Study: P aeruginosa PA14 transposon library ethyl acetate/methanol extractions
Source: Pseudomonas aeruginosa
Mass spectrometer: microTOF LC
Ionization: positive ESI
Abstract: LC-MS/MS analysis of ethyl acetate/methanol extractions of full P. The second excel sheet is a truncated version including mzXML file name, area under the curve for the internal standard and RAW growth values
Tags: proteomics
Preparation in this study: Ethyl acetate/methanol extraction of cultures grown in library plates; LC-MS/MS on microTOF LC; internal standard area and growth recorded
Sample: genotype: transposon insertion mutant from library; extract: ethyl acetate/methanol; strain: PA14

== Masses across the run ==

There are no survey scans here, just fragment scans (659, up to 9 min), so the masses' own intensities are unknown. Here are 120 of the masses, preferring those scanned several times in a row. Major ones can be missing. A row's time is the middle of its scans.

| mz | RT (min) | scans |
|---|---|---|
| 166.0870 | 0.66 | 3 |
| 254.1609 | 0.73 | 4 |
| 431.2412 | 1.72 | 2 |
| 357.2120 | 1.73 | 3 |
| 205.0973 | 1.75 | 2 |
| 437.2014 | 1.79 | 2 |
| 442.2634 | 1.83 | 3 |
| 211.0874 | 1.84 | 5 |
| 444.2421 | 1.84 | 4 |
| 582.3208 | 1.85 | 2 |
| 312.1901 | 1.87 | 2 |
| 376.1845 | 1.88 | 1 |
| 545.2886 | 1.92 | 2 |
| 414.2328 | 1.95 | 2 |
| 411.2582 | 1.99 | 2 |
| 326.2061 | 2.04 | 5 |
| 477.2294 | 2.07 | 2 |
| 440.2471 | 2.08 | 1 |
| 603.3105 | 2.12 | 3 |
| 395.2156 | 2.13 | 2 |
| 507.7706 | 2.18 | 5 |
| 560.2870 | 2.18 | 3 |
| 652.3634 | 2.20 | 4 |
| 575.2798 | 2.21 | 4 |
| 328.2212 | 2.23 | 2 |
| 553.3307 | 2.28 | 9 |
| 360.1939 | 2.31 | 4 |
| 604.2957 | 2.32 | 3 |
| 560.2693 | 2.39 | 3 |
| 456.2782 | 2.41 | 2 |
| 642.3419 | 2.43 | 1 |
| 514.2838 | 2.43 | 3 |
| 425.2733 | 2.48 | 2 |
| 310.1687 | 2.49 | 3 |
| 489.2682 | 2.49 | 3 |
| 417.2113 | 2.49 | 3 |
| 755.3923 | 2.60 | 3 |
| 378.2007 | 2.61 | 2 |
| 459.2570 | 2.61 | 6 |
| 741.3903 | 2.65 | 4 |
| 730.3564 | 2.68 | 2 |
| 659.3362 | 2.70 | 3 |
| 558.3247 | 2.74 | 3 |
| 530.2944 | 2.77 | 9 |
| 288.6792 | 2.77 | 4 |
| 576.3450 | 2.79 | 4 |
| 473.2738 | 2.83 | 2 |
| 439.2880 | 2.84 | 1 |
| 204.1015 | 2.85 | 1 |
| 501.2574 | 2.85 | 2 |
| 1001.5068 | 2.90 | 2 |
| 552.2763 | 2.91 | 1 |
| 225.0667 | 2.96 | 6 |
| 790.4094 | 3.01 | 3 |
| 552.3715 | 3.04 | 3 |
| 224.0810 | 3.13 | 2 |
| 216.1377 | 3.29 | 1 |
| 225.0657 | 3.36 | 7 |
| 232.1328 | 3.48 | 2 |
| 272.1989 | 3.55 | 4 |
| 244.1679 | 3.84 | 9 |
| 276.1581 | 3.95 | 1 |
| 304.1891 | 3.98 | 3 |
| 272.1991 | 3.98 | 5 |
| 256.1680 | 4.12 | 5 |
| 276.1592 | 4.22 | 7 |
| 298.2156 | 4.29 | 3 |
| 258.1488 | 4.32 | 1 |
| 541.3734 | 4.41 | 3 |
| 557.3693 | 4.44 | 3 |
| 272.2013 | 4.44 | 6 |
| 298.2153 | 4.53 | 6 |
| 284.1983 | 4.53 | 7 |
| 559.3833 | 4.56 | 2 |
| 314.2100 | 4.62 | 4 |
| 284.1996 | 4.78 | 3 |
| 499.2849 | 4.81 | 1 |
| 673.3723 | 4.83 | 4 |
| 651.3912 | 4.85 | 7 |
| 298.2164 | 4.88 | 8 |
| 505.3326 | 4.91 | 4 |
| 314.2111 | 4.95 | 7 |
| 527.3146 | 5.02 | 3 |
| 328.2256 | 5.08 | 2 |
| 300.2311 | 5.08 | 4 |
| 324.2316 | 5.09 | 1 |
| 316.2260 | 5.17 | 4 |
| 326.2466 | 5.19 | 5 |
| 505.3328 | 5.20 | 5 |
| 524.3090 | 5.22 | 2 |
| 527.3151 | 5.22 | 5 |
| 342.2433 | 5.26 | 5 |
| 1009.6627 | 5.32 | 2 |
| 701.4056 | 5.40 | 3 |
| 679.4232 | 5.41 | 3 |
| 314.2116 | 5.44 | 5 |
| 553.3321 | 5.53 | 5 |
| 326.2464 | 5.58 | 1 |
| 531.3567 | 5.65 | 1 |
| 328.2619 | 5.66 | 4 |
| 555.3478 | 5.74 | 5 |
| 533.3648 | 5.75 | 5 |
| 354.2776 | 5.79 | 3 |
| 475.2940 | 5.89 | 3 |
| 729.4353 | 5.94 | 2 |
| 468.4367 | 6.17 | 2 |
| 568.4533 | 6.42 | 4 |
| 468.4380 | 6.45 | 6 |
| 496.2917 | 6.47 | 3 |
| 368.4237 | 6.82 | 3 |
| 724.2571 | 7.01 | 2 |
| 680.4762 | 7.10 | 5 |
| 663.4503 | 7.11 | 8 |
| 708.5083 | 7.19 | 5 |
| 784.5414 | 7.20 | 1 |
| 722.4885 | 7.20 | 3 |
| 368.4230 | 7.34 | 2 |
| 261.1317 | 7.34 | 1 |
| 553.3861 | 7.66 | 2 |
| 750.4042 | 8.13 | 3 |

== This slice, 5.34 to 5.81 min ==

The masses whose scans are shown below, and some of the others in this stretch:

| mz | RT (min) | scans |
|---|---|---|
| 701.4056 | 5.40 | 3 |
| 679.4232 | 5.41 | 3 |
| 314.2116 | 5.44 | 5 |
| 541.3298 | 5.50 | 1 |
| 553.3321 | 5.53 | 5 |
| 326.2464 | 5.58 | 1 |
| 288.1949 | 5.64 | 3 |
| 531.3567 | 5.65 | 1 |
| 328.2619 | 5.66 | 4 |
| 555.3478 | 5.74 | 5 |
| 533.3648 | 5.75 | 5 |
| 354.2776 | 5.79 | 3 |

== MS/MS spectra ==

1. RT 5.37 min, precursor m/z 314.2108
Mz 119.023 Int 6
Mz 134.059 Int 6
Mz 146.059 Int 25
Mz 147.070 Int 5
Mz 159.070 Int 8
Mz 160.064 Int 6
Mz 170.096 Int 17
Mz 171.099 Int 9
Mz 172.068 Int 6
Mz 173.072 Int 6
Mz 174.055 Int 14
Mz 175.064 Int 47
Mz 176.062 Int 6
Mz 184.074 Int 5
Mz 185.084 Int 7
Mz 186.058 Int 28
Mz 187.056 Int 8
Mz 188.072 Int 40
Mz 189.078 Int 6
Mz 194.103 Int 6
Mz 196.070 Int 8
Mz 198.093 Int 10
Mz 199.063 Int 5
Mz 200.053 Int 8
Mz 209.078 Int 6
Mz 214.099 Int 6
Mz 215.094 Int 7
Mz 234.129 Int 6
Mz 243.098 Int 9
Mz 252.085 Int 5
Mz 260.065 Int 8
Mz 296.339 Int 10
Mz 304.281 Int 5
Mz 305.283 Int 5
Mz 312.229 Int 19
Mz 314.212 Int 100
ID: Ion formula probably C20H28NO2+. Likely class: Quinolines and derivatives.
Candidates for C20H27NO2 [M+H]+, with the chance of each:
1-hydroxy-2-[(Z)-undec-4-enyl]quinolin-4-one, CCCCCCC=CCCCc1cc(=O)c2ccccc2n1O 0.15
other 0.85
Peak formulas, by exact mass:
314.212: C20H28NO2+ (precursor)
234.129: C17H16N+
198.093: C13H12NO+
188.072: C11H10NO2+
174.055: C10H8NO2+
170.096: C12H12N+
146.059: C9H8NO+
134.059: C8H8NO+

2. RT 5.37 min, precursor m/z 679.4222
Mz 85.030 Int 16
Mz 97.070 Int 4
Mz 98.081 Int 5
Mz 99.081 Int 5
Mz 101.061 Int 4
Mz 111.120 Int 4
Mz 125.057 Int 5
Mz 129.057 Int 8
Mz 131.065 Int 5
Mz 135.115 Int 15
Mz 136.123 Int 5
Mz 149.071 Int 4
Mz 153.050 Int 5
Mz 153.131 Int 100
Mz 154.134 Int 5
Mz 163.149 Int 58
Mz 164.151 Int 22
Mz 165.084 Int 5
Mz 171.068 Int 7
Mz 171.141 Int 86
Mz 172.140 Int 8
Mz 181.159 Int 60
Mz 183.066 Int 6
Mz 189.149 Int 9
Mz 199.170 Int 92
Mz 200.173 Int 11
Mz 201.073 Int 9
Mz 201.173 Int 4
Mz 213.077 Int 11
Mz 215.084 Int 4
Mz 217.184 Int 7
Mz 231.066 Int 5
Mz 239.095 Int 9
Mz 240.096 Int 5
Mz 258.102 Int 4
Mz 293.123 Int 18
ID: Ion formula C34H63O13+; adduct and structure open. Likely class: Fatty Acyls.
Peak formulas, by exact mass:
293.123: C12H21O8+
231.066: C13H11O4+
215.084: C17H11+
213.077: C10H13O5+
201.073: C9H13O5+
199.170: C12H23O2+
189.149: C10H21O3+
183.066: C9H11O4+
181.159: C12H21O+
163.149: C12H19+
135.115: C10H15+
101.061: C5H9O2+
99.081: C6H11O+

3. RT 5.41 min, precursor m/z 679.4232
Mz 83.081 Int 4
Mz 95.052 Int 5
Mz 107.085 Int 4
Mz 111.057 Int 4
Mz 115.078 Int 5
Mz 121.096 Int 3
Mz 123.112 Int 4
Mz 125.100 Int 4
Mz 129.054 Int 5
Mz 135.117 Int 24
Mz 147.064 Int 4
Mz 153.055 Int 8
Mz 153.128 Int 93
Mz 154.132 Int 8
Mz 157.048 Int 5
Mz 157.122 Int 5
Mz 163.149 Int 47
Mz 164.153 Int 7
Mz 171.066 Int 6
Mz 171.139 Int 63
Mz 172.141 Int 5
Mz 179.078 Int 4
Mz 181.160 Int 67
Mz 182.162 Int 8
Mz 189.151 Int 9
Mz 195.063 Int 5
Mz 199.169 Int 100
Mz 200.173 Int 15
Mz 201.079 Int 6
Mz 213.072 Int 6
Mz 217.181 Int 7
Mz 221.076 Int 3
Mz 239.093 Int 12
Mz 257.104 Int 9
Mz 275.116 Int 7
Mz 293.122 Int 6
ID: [M+H]+ of C34H62O13; a weak lead is CCCCCCCCCC(CC(=O)OC(CCCCCCC)CC(=O)O)OC1OC(C)C(O)C(O)C1OC1OC(C)C(O)C(O)C1O or something close to it. Likely class: Fatty Acyls.
Candidates for C34H62O13 [M+H]+, with the chance of each:
CCCCCCCCCC(CC(=O)OC(CCCCCCC)CC(=O)O)OC1OC(C)C(O)C(O)C1OC1OC(C)C(O)C(O)C1O 0.18
CCCCCCCCCC(CC(=O)O)OC(=O)CC(CCCCCCC)OC1OC(C)C(O)C(O)C1OC1OC(C)C(O)C(O)C1O 0.14
other 0.68
Peak formulas, by exact mass:
293.122: C12H21O8+
257.104: C12H17O6+
239.093: C12H15O5+
217.181: C12H25O3+
213.072: C17H9+
199.169: C12H23O2+
195.063: C10H11O4+
181.160: C12H21O+
171.139: C10H19O2+
171.066: C8H11O4+
163.149: C12H19+
157.122: C9H17O2+
157.048: C7H9O4+
153.128: C10H17O+
153.055: C8H9O3+
147.064: C6H11O4+
135.117: C10H15+
129.054: C6H9O3+

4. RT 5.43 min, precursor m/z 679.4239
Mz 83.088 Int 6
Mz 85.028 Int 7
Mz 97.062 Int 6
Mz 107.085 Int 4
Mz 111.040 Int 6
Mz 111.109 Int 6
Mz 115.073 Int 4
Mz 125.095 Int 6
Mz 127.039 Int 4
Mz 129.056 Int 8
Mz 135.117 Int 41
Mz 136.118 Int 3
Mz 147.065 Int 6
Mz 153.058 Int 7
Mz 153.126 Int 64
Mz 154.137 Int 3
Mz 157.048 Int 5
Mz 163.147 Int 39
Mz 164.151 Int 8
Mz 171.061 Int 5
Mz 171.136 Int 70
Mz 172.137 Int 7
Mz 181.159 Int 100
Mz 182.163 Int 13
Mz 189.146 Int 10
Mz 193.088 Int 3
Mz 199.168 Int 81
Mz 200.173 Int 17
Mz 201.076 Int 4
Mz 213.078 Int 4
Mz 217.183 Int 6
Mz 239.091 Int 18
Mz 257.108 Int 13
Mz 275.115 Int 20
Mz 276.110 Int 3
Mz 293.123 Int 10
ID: [M+H]+ of C34H62O13; a weak lead is CCCCCCCCCC(CC(=O)OC(CCCCCCC)CC(=O)O)OC1OC(C)C(O)C(O)C1OC1OC(C)C(O)C(O)C1O or something close to it. Likely class: Fatty Acyls.
Candidates for C34H62O13 [M+H]+, with the chance of each:
CCCCCCCCCC(CC(=O)OC(CCCCCCC)CC(=O)O)OC1OC(C)C(O)C(O)C1OC1OC(C)C(O)C(O)C1O 0.18
CCCCCCCCCC(CC(=O)O)OC(=O)CC(CCCCCCC)OC1OC(C)C(O)C(O)C1OC1OC(C)C(O)C(O)C1O 0.14
other 0.68
Peak formulas, by exact mass:
293.123: C12H21O8+
275.115: C12H19O7+
239.091: C12H15O5+
201.076: C9H13O5+
199.168: C12H23O2+
189.146: C10H21O3+
181.159: C12H21O+
171.136: C10H19O2+
163.147: C12H19+
157.048: C7H9O4+
153.126: C10H17O+
147.065: C6H11O4+
135.117: C10H15+
129.056: C6H9O3+
127.039: C6H7O3+
125.095: C8H13O+
107.085: C8H11+
85.028: C4H5O2+

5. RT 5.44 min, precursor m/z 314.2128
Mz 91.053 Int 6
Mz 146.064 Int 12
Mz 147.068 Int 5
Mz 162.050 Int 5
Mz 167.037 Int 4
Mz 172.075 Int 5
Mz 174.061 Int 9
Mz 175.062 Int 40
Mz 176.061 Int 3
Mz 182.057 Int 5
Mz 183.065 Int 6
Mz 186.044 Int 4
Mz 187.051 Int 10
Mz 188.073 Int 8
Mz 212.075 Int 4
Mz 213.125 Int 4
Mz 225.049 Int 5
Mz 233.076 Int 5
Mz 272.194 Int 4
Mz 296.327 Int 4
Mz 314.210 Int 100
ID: Ion formula probably C20H28NO2+.

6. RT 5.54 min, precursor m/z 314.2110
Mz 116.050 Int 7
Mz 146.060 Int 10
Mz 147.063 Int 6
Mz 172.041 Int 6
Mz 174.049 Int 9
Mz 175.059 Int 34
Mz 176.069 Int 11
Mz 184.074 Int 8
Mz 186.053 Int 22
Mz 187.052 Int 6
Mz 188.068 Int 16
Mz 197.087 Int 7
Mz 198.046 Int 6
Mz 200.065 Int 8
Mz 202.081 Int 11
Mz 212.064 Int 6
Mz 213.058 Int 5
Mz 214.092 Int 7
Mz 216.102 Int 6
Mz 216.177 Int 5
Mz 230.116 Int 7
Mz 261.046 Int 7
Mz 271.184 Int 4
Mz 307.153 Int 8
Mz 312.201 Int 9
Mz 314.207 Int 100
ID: Likely formula C20H27NO2 ([M+H]+, ion C20H28NO2+).

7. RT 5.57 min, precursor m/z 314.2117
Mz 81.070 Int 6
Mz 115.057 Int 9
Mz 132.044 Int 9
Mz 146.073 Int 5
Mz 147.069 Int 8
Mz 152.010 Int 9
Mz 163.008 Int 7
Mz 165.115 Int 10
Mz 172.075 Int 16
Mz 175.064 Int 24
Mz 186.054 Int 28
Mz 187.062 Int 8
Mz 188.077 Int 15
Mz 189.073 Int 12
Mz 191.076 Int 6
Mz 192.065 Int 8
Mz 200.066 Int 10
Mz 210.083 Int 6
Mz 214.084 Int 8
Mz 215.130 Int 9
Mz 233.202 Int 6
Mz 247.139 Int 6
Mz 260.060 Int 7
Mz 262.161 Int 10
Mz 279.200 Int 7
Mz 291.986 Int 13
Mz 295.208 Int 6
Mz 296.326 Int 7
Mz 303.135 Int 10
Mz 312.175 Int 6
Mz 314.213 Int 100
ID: Ion formula probably C20H28NO2+.
Peak formulas, by exact mass:
314.213: C20H28NO2+ (precursor)
262.161: C19H20N+
214.084: C13H12NO2+
186.054: C11H8NO2+
172.075: C11H10NO+
132.044: C8H6NO+
81.070: C6H9+

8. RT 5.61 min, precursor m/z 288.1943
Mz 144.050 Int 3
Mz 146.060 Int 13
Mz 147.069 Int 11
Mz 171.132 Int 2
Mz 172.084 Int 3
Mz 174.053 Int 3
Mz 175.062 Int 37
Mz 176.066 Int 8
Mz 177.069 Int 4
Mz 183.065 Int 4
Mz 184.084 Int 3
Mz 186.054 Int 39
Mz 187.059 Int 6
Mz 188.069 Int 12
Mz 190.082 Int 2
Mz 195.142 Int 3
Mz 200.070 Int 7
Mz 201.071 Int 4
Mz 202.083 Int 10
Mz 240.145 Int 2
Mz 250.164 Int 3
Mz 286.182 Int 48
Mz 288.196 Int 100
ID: Ion formula C18H26NO2+; adduct and structure open.

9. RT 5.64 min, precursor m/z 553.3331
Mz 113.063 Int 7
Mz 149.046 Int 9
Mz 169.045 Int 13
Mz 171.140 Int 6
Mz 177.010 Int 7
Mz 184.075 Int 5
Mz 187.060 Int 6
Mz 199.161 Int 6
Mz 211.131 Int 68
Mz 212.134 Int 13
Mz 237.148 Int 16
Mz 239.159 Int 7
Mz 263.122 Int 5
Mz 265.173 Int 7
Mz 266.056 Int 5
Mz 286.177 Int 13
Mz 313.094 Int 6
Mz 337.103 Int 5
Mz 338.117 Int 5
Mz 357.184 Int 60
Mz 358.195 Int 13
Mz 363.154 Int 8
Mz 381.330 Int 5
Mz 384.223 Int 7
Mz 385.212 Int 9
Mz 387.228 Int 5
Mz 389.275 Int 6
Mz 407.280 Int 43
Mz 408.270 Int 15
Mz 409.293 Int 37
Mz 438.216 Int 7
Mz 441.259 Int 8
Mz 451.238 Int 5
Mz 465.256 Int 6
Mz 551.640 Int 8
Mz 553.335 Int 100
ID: Likely formula C28H50O9 ([M+Na]+, ion C28H50NaO9+). Likely class: Fatty Acyls. A better scan would help confirm this.
Candidates for C28H50O9 [M+Na]+, with the chance of each:
CCCCCCC=CCC(CC(=O)OC(CCCCCCC)CC(=O)O)OC1OC(C)C(O)C(O)C1O 0.11
CCCCCCCC=CC(CC(=O)O)OC(=O)CC(CCCCCCC)OC1OC(C)C(O)C(O)C1O (in silico) 0.10
other 0.79
Peak formulas, by exact mass:
553.335: C28H50NaO9+ (precursor)
381.330: C22H46NaO3+
357.184: C16H30NaO7+
239.159: C12H24NaO3+
169.045: C6H10NaO4+

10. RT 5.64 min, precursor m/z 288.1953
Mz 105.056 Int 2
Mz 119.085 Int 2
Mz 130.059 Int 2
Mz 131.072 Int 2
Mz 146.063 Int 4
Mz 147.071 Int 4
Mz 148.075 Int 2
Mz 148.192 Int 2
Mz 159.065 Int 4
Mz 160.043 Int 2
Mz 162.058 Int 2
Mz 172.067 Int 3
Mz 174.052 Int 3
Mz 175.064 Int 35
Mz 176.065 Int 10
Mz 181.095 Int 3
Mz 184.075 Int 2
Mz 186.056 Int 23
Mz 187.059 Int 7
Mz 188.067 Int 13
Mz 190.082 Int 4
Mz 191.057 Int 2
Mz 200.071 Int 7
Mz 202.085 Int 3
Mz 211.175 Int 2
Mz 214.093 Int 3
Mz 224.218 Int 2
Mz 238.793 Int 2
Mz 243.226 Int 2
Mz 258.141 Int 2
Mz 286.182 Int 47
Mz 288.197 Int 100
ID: Ion formula probably C18H26NO2+. A better scan would help confirm this.

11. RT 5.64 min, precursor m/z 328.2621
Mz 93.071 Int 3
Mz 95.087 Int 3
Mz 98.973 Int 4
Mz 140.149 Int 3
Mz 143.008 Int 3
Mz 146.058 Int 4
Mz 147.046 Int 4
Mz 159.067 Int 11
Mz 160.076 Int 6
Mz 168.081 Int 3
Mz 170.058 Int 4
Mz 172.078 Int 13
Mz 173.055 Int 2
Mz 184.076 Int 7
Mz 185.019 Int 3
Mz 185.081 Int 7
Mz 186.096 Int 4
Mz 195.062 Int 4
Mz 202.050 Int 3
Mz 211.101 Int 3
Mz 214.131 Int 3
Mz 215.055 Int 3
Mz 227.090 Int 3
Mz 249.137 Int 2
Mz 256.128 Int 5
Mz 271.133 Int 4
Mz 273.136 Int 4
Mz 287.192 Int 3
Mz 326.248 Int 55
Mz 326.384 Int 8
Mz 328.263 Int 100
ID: Ion formula probably C22H34NO+. A better scan would help confirm this.

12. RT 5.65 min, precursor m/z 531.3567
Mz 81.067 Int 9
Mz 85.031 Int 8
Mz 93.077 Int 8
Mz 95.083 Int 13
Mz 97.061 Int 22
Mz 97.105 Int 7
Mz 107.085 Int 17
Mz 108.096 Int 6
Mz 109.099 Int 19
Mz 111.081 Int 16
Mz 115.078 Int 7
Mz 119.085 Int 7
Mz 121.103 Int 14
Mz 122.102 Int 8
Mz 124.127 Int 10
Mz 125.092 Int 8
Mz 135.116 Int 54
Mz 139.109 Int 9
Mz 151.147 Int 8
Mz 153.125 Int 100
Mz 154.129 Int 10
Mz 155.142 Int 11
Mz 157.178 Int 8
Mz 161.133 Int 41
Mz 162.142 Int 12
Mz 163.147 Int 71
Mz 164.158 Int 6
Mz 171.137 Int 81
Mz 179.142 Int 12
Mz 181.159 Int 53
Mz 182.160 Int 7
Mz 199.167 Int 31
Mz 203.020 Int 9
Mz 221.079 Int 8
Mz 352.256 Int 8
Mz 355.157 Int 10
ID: [M+H]+ of C28H50O9; a weak lead is CCCCC=CCCCC(CC(=O)OC(CCCCCCC)CC(=O)O)OC1OC(C)C(O)C(O)C1O or something close to it. Likely class: Fatty Acyls. A better scan would help confirm this.
Candidates for C28H50O9 [M+H]+, with the chance of each:
CCCCC=CCCCC(CC(=O)OC(CCCCCCC)CC(=O)O)OC1OC(C)C(O)C(O)C1O 0.33
CCCCCCCC=CC(CC(=O)O)OC(=O)CC(CCCCCCC)OC1OC(C)C(O)C(O)C1O (in silico) 0.03
other 0.64
Peak formulas, by exact mass:
221.079: C12H13O4+
203.020: C7H7O7+
199.167: C12H23O2+
181.159: C12H21O+
179.142: C12H19O+
171.137: C10H19O2+
163.147: C12H19+
161.133: C12H17+
155.142: C10H19O+
153.125: C10H17O+
151.147: C11H19+
135.116: C10H15+
119.085: C9H11+
111.081: C7H11O+
109.099: C8H13+
107.085: C8H11+
95.083: C7H11+

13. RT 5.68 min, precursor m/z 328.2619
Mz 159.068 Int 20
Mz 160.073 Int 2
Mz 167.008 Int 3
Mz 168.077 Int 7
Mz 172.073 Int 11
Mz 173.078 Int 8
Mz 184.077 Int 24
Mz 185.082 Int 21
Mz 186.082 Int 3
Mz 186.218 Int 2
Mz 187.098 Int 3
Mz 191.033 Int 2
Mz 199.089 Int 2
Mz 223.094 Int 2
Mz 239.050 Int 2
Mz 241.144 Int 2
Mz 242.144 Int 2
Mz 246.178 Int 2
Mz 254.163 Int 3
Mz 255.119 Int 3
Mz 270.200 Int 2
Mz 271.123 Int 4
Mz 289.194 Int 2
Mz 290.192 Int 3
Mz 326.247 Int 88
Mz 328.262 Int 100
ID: Ion formula C22H34NO+; adduct and structure open.

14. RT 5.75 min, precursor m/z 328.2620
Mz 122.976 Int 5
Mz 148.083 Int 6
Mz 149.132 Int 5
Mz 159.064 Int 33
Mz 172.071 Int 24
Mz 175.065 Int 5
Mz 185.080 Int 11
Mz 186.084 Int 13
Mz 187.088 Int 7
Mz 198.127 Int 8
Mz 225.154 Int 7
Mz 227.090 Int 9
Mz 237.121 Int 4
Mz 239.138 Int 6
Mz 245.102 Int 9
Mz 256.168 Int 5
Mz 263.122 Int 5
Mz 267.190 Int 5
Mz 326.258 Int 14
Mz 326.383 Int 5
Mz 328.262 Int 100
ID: Ion formula probably C22H34NO+. A better scan would help confirm this.

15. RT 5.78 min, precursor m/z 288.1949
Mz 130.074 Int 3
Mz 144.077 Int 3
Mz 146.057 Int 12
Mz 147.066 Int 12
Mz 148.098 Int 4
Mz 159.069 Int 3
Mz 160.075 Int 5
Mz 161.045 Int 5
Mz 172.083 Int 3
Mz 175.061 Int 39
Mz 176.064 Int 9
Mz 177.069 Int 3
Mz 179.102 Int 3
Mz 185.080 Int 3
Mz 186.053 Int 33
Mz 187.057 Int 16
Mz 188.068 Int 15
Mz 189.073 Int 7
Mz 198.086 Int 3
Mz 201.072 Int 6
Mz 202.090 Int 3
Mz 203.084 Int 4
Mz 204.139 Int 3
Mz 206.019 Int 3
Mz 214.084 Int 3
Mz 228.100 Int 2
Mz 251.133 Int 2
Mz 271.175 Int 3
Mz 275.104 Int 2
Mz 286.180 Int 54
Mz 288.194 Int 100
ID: Ion formula C18H26NO2+; adduct and structure open.

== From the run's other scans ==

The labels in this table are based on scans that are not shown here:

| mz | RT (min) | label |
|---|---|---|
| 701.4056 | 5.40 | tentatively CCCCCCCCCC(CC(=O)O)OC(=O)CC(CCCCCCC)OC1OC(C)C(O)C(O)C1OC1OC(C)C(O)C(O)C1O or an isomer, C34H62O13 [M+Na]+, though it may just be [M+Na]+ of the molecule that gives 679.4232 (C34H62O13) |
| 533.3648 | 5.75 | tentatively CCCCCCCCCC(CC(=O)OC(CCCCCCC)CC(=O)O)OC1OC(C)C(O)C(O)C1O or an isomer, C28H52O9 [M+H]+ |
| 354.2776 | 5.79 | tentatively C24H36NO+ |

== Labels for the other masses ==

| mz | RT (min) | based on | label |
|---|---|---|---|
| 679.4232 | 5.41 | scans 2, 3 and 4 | tentatively CCCCCCCCCC(CC(=O)OC(CCCCCCC)CC(=O)O)OC1OC(C)C(O)C(O)C1OC1OC(C)C(O)C(O)C1O or an isomer, C34H62O13 [M+H]+ |
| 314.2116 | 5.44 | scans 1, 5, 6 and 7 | probably C20H27NO2 [M+H]+ |
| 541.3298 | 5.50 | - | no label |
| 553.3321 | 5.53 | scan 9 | probably C28H50O9 [M+Na]+ |
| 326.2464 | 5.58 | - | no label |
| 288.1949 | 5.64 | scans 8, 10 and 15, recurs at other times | probably C18H26NO2+ (perhaps background, or a peak's tail) |
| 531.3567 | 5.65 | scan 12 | tentatively CCCCC=CCCCC(CC(=O)OC(CCCCCCC)CC(=O)O)OC1OC(C)C(O)C(O)C1O or an isomer, C28H50O9 [M+H]+ |
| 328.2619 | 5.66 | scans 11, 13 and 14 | tentatively C22H34NO+ |
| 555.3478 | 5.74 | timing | probably [M+Na]+ of the molecule that gives 533.3648 (C28H52O9) |

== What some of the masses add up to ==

- At 5.75 min, 2 masses probably come from one molecule, tentatively CCCCCCCCCC(CC(=O)OC(CCCCCCC)CC(=O)O)OC1OC(C)C(O)C(O)C1O or an isomer (C28H52O9): 533.3648 [M+H]+ and 555.3478 [M+Na]+.